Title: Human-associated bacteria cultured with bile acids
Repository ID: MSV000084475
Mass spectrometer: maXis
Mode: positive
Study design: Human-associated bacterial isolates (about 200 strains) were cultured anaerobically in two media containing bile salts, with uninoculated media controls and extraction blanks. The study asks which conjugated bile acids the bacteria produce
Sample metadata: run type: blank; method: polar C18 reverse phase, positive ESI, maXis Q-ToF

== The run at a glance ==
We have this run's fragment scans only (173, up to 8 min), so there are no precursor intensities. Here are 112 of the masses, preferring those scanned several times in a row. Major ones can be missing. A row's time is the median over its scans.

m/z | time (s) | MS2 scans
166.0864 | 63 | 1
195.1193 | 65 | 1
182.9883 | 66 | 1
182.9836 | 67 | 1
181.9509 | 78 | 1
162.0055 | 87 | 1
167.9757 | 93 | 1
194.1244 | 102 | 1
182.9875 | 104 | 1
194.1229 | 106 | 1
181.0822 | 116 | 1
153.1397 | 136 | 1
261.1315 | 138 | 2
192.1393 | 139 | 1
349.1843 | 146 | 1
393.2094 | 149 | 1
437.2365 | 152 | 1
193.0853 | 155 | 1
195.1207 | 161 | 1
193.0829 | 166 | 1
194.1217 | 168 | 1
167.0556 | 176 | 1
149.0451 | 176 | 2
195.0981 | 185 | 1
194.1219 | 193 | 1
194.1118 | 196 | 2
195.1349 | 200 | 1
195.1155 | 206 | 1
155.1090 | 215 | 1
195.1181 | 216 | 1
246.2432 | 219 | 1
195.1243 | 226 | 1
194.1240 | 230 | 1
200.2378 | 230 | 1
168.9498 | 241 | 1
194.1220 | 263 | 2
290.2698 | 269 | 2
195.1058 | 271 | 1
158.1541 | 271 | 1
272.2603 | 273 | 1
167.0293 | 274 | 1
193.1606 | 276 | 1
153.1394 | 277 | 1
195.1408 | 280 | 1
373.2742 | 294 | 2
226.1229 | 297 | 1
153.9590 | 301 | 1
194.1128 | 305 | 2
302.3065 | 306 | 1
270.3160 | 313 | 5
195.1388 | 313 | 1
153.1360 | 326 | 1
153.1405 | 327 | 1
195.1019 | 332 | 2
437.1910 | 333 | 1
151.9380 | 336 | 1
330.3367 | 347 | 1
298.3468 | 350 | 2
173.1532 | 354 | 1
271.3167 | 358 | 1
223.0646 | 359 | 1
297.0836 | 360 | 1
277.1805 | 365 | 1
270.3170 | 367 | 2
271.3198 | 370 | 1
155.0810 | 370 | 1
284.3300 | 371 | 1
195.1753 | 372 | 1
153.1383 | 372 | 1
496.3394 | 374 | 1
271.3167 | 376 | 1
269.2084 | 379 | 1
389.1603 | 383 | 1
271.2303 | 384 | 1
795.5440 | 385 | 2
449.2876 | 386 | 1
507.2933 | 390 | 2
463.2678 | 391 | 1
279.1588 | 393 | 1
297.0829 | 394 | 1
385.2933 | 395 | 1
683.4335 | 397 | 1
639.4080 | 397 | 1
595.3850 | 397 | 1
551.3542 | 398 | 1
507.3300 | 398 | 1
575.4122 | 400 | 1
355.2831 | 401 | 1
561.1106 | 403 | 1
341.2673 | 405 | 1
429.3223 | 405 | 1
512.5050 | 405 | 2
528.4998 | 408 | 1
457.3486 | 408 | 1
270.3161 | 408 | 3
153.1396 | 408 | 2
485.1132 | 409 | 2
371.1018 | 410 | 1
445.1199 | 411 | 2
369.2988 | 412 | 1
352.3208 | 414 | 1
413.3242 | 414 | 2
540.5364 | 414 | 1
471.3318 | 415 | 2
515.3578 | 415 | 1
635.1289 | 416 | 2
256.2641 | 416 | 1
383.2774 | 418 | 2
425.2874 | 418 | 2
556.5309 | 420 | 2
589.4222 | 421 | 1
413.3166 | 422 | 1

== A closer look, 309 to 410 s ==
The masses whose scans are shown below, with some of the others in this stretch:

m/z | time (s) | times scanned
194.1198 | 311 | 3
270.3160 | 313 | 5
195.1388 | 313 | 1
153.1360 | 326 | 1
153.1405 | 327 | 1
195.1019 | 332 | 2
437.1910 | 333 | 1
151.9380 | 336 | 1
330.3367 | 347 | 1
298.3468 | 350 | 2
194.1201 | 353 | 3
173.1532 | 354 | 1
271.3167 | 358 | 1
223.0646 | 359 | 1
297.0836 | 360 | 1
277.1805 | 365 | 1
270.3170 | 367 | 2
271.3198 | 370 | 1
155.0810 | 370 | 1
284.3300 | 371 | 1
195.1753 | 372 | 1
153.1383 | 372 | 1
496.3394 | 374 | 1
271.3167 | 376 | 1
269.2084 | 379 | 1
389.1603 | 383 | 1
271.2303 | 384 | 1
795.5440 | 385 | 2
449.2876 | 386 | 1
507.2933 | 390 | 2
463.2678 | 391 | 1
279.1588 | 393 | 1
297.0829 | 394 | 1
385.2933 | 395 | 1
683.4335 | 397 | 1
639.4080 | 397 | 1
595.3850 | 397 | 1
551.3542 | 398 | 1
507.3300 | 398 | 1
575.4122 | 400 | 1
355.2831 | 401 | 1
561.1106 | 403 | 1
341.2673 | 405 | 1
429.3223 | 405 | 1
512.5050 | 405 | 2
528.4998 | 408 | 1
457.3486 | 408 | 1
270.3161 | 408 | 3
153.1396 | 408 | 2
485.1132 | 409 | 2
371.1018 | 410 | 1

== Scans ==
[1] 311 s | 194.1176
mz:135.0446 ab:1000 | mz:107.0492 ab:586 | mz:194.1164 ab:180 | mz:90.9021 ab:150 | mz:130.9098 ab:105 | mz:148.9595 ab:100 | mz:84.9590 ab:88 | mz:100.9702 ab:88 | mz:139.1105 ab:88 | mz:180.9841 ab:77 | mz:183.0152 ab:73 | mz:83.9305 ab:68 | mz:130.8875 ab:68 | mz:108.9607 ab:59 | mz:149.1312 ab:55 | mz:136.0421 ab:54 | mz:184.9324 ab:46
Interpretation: Neutral losses: C3H9N to 135.0446. The ion is C11H16NO2+. This scan alone may not settle the call.
Chance of each structure:
- 0.13 (4-carboxyphenyl)methyl-trimethylazanium, C[N+](C)(C)Cc1ccc(C(=O)O)cc1 as [M]+
- 0.03 2-phenyl-2-(trimethylazaniumyl)acetate, C[N+](C)(C)C(C(=O)[O-])c1ccccc1 as [M+H]+
- 0.03 C[N+](C)(C)CC(=O)c1ccc(O)cc1 as [M]+ (in silico)
- 0.81 not listed

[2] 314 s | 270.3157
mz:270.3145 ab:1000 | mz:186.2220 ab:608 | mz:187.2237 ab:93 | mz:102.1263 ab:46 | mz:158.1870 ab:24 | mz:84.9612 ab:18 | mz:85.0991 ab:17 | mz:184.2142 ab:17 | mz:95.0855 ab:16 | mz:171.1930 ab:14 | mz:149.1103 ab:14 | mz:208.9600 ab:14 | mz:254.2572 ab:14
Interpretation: The ion is C18H40N+. Class: Organonitrogen compounds. This scan alone may not settle the call.

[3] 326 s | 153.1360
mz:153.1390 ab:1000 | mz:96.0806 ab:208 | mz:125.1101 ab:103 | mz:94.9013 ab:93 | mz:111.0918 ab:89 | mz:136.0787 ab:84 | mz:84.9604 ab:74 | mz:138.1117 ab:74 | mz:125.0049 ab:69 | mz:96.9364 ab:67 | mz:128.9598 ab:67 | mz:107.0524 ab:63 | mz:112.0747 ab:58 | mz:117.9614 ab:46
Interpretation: Formula: undetermined. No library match.

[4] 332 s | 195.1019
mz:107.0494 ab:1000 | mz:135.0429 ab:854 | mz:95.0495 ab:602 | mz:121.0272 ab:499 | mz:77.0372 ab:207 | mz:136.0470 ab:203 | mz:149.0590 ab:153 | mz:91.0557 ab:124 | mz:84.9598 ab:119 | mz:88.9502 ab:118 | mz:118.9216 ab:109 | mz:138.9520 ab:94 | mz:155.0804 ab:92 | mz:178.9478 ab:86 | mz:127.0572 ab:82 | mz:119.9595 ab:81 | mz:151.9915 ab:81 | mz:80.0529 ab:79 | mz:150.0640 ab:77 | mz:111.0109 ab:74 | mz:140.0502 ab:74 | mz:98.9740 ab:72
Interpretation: Neutral losses: C2H6O to 149.0590. The ion is C11H15O3+. This scan alone may not settle the call.

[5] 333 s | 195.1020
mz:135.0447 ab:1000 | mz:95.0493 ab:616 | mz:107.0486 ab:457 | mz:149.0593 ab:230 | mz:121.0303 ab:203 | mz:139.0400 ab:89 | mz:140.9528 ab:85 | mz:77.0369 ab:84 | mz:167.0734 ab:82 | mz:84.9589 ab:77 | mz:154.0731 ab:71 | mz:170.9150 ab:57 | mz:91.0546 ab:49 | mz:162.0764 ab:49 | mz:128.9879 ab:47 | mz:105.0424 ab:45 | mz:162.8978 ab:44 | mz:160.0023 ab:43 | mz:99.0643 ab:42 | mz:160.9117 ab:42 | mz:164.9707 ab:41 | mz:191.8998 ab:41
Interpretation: Neutral losses: C2H6O to 149.0593. Likely formula C11H14O3 ([M+H]+, ion C11H15O3+). This scan alone may not settle the call.

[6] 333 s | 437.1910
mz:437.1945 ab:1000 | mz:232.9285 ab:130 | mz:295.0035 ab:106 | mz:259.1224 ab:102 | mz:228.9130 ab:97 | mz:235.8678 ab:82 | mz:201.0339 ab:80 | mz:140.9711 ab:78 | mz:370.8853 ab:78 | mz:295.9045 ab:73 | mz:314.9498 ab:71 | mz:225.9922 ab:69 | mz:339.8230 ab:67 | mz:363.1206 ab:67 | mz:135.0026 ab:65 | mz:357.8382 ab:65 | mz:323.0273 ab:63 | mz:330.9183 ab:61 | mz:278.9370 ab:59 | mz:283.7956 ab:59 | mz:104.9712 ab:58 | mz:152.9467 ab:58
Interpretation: Best ion formula, uncertain: C24H30NaO6+. This scan alone may not settle the call.

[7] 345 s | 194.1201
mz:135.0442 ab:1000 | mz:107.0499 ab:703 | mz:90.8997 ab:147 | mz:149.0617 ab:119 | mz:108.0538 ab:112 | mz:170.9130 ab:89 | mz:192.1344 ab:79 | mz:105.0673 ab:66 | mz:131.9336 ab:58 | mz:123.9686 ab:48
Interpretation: Neutral losses: C2H7N to 149.0617. Low-mass fragments fit 107.0499 C7H7O+. Formula: undetermined. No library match.

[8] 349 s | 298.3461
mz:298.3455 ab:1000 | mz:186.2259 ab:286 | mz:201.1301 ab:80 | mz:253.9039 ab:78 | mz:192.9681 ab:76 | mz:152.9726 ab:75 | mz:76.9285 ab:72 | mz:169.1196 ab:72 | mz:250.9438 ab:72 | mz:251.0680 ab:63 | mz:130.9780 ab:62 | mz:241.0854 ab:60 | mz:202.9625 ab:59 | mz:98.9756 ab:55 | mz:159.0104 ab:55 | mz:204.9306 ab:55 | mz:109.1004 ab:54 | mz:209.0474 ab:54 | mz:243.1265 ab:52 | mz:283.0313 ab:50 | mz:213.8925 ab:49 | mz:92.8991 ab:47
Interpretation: Best ion formula, uncertain: C20H44N+.

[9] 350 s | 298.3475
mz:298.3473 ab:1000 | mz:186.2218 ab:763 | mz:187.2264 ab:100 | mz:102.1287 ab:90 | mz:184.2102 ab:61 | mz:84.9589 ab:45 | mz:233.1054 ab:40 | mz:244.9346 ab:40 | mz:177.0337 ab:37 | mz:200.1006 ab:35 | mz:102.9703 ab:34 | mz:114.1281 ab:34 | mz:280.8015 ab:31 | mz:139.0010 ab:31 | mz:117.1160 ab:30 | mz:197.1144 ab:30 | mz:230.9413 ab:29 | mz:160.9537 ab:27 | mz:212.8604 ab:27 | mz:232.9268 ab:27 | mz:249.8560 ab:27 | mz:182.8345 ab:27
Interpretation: The ion is C20H44N+. This scan alone may not settle the call.

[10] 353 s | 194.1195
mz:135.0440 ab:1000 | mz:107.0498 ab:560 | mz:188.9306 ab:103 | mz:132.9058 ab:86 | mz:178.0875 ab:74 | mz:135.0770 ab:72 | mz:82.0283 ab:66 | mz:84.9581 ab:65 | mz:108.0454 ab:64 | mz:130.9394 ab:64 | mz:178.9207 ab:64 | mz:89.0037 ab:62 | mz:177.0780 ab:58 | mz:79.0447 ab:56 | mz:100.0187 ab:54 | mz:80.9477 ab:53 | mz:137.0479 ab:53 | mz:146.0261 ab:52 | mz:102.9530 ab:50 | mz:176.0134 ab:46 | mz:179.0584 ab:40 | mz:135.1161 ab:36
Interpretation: Low-mass fragments fit 107.0498 C7H7O+. Formula: undetermined. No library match.

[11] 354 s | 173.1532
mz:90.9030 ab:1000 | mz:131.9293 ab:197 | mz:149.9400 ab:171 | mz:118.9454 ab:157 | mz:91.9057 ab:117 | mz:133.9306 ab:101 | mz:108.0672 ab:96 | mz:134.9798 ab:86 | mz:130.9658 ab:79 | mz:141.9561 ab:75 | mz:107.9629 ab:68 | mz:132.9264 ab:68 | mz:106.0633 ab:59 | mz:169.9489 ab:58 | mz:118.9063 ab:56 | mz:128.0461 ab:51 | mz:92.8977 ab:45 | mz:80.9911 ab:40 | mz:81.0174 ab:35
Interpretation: Best ion formula, uncertain: C10H21O2+. This scan alone may not settle the call. Some main peaks are unassigned, so the spectrum may be mixed.

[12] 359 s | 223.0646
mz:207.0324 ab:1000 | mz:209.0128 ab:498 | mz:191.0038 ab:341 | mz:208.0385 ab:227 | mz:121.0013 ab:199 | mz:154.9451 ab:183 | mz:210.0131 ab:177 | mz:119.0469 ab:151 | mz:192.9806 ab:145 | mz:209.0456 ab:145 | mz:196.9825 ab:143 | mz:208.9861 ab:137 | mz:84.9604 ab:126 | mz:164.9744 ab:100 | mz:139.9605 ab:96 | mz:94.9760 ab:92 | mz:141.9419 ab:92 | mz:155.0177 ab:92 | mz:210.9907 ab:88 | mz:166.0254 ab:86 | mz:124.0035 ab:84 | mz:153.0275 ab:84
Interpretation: Best ion formula, uncertain: C9H19S3+. Some main peaks are unassigned, so the spectrum may be mixed.

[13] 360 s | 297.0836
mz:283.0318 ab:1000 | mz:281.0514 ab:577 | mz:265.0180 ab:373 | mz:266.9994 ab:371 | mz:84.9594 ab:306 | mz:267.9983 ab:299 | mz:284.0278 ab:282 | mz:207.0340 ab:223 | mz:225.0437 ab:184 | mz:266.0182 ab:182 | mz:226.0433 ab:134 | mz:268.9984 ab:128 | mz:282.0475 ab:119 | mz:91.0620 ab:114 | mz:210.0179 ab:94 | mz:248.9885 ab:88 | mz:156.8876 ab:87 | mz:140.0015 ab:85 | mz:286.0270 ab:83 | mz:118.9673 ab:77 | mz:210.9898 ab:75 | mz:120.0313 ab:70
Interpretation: Likely siloxane background ion. This scan alone may not settle the call.

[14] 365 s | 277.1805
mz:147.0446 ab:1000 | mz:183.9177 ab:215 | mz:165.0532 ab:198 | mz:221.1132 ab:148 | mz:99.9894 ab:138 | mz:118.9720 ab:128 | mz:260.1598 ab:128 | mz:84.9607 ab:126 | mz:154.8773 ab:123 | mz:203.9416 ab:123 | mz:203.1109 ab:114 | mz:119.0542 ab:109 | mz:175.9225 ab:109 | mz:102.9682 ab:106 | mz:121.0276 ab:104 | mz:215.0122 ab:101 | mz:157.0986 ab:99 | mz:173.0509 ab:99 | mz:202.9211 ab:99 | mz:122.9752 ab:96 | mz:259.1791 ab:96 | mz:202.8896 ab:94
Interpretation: Best ion formula, uncertain: C17H25O3+. Some main peaks are unassigned, so the spectrum may be mixed.

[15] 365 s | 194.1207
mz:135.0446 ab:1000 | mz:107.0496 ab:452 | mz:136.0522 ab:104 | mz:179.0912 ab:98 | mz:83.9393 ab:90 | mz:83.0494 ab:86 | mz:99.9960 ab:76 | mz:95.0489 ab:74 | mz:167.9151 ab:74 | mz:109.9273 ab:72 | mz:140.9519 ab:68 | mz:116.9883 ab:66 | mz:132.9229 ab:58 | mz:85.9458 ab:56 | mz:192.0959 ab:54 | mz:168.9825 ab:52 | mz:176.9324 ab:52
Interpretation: Formula: undetermined. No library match.

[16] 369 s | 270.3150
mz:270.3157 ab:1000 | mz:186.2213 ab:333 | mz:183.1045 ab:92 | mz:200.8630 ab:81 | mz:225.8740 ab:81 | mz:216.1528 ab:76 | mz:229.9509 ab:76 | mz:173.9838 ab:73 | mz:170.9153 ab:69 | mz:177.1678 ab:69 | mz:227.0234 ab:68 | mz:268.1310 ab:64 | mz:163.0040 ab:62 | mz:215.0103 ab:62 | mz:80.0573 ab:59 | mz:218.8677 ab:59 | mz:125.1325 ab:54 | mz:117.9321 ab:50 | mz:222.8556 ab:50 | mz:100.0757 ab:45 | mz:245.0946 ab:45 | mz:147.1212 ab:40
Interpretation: The ion is C18H40N+.

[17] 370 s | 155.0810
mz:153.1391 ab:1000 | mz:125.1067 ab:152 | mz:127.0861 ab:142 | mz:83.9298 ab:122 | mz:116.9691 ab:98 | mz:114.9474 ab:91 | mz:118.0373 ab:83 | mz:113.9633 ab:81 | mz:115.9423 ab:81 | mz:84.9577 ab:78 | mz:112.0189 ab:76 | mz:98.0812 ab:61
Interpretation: Neutral losses: CO to 127.0861. Best ion formula, uncertain: C7H11N2O2+. This scan alone may not settle the call. Some main peaks are unassigned, so the spectrum may be mixed.

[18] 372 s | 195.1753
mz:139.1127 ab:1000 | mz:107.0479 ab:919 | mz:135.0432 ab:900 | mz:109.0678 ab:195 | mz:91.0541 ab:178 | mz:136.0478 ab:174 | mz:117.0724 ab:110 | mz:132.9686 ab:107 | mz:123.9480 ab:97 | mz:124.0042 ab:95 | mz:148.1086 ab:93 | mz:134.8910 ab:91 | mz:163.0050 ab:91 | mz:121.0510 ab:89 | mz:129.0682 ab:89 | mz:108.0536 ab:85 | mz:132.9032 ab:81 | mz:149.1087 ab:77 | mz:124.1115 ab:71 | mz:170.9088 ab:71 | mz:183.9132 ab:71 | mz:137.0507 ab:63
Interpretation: Neutral losses: C4H8 to 139.1127. The ion is C13H23O+. This scan alone may not settle the call.

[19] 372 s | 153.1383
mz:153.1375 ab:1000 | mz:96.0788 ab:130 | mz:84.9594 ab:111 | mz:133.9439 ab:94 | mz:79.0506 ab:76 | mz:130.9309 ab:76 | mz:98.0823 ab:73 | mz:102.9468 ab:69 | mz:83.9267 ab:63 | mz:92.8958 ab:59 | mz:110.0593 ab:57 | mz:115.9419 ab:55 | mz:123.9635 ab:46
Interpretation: Best ion formula, uncertain: C9H17N2+.

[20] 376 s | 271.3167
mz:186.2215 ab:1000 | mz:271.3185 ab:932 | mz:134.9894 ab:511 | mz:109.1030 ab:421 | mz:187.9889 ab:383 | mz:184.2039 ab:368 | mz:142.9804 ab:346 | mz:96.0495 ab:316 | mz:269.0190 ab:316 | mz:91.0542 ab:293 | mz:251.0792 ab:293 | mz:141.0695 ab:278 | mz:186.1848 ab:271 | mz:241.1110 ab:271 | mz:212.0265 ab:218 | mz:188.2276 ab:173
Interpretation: Formula: undetermined. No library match.

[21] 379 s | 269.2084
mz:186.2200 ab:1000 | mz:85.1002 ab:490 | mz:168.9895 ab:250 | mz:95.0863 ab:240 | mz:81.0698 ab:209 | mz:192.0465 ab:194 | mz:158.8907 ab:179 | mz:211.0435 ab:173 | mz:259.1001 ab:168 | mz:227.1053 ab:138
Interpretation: Low-mass fragments fit 85.1002 C6H13+. Formula: undetermined. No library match.

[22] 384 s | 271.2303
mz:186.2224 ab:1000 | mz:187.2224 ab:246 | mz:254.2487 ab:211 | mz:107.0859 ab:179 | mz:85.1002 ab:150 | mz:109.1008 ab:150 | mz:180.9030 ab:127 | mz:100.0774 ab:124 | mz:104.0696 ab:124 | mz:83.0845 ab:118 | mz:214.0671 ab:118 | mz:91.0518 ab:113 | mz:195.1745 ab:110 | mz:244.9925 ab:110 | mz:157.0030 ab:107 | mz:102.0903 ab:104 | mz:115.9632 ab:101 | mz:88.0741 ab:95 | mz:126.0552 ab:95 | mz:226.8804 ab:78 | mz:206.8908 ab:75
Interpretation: Formula: undetermined. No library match.

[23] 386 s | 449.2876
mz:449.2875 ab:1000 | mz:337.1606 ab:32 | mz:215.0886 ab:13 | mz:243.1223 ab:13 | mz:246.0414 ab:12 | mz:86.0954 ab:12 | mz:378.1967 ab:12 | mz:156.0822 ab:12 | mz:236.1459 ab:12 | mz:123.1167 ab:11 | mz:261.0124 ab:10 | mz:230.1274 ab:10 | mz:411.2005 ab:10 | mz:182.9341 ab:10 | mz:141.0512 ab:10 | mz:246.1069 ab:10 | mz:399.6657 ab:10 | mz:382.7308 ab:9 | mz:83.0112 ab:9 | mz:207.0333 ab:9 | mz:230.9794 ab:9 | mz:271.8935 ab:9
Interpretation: Low-mass fragments fit 123.1167 C9H15+. Formula: undetermined. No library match.

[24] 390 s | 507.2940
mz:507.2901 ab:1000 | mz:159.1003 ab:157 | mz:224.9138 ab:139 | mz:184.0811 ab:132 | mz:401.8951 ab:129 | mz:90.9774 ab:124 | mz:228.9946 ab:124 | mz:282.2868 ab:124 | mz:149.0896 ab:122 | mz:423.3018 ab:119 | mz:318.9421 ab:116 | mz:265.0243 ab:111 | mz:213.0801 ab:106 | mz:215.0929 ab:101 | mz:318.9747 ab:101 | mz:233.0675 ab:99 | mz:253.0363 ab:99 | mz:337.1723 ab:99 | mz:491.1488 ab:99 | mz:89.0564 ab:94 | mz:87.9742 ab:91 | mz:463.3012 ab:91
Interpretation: Best ion formula, uncertain: C26H44NaO8+. This scan alone may not settle the call.

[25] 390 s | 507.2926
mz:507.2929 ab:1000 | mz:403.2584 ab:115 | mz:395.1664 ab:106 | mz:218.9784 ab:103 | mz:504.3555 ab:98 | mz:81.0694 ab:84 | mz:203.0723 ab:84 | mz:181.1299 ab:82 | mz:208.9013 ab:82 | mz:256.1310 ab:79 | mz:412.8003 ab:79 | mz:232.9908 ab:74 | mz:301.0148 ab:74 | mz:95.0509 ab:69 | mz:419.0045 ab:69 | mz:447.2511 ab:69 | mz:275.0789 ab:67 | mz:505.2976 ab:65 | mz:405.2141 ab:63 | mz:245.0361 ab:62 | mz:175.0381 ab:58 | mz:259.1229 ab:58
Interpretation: Best ion formula, uncertain: C26H44NaO8+. This scan alone may not settle the call.

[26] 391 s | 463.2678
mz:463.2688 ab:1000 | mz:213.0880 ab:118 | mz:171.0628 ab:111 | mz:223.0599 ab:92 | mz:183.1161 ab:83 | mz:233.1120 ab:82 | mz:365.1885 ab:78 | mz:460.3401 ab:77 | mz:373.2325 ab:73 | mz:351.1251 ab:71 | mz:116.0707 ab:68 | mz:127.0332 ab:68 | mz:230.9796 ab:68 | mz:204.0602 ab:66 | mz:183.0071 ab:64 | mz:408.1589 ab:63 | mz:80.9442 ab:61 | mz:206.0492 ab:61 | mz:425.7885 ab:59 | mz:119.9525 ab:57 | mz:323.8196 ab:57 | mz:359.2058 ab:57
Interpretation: Best ion formula, uncertain: C24H40NaO7+. This scan alone may not settle the call.

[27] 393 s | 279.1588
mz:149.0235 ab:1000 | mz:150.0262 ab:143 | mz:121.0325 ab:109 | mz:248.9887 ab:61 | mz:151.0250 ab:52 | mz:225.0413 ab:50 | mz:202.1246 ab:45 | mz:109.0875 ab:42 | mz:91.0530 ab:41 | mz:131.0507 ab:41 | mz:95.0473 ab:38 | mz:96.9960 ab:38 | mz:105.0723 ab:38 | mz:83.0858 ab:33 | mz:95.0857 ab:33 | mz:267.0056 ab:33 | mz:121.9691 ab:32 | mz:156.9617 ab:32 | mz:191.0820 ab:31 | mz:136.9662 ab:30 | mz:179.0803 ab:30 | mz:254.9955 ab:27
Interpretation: Likely formula C16H22O4 ([M+H]+, ion C16H23O4+). Class: Benzene and substituted derivatives.
Chance of each structure for C16H22O4 [M+H]+:
- 0.44 Dibutyl phthalate, CCCCOC(=O)c1ccccc1C(=O)OCCCC
- 0.10 Diisobutyl phthalate, CC(C)COC(=O)c1ccccc1C(=O)OCC(C)C
- 0.46 not listed

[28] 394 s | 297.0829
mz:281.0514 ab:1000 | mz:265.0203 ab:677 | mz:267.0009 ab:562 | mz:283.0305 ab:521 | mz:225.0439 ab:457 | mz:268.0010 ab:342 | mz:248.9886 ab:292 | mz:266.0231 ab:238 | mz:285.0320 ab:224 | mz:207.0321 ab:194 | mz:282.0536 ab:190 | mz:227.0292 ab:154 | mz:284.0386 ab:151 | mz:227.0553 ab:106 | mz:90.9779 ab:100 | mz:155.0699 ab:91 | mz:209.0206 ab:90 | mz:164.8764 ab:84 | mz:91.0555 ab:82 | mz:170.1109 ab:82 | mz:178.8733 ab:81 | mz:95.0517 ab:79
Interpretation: Likely siloxane background ion. This scan alone may not settle the call.

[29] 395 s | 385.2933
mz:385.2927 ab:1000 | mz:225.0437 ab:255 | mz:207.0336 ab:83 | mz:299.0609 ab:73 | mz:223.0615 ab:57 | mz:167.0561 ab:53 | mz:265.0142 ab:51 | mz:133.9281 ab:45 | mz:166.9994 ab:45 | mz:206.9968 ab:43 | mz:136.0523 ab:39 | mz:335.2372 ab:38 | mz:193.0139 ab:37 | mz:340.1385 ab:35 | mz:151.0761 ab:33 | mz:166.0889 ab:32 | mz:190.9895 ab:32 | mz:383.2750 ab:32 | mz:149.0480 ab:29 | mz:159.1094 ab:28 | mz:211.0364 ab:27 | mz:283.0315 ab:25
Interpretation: Likely siloxane background ion. This scan alone may not settle the call.

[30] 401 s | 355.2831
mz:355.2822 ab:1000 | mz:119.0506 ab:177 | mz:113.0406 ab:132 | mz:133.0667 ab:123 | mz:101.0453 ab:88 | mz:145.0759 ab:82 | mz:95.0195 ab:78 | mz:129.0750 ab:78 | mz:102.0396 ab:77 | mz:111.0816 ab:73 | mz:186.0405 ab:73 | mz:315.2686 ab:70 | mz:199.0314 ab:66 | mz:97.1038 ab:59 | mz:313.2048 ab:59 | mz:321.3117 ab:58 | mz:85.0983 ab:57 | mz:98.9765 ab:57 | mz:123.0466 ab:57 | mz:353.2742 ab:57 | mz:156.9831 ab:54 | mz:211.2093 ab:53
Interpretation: Best ion formula, uncertain: C21H39O4+. This scan alone may not settle the call.

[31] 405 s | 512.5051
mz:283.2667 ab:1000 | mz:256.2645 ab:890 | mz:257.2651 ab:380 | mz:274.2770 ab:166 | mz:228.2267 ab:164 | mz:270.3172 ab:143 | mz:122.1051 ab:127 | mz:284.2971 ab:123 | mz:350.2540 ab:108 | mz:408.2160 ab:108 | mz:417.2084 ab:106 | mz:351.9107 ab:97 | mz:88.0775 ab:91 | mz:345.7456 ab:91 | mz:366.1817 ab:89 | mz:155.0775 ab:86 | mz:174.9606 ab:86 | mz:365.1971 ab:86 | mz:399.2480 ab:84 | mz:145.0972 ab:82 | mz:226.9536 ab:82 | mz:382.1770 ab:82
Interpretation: Best ion formula, uncertain: C32H66NO3+. Some main peaks are unassigned, so the spectrum may be mixed.

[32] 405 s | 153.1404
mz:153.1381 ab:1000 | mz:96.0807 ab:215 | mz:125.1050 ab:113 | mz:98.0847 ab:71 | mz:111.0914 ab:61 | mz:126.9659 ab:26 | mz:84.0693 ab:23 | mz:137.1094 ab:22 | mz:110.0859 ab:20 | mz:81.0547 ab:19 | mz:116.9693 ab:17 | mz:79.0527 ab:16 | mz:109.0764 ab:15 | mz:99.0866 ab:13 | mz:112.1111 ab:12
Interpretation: Low-mass fragments fit 109.0764 C6H9N2+, 96.0807 C6H10N+. Formula: undetermined. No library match.

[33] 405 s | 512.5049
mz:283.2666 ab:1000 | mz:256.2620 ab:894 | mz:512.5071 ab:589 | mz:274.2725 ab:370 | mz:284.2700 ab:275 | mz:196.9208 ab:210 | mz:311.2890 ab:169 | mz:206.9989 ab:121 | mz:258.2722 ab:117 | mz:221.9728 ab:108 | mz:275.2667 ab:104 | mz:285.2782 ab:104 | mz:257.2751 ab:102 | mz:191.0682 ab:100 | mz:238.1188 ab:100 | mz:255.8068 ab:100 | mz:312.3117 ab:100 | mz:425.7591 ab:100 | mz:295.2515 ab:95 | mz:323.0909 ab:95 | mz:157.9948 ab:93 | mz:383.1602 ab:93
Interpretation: Assigned ions: 274.2725 C16H36NO2+, 256.2620 C16H34NO+. Best ion formula, uncertain: C32H66NO3+.

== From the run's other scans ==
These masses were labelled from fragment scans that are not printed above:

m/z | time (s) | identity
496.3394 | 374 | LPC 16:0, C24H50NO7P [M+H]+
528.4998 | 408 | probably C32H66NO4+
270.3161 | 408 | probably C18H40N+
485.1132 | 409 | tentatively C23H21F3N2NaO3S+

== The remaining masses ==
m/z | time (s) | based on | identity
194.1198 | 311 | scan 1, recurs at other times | probably C11H16NO2+ (perhaps background, or a peak's tail)
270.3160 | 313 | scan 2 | probably C18H40N+
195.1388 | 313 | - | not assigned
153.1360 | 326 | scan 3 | not assigned
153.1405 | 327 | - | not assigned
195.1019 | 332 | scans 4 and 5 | probably C11H14O3 [M+H]+
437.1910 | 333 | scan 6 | tentatively C24H30NaO6+
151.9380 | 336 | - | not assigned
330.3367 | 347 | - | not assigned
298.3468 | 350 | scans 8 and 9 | tentatively C20H44N+
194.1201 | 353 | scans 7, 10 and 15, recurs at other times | not assigned (perhaps background, or a peak's tail)
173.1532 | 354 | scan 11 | tentatively C10H21O2+ (the spectrum may be mixed)
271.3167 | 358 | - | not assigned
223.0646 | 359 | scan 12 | tentatively C9H19S3+ (the spectrum may be mixed)
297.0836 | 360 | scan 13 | probably a siloxane background ion
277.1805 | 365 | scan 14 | tentatively C17H25O3+ (the spectrum may be mixed)
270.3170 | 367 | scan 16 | probably C18H40N+
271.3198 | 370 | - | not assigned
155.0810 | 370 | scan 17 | tentatively C7H11N2O2+ (the spectrum may be mixed)
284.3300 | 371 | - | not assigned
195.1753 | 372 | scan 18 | probably C13H23O+
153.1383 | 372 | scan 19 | tentatively C9H17N2+
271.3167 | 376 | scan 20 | not assigned
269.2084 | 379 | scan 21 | not assigned
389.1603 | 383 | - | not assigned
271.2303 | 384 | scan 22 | not assigned
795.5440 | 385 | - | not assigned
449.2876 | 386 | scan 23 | not assigned
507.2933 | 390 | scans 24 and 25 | tentatively C26H44NaO8+
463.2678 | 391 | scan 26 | tentatively C24H40NaO7+
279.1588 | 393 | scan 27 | probably C16H22O4 [M+H]+
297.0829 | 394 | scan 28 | probably a siloxane background ion
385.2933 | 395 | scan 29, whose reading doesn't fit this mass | not assigned
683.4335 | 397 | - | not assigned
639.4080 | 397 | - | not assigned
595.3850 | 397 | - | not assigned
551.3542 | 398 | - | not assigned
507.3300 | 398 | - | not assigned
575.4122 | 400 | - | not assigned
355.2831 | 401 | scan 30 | tentatively C21H39O4+
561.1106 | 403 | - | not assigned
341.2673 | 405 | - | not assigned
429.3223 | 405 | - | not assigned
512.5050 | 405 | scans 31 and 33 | tentatively C32H66NO3+ (the spectrum may be mixed)
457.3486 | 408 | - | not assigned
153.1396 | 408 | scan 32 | not assigned
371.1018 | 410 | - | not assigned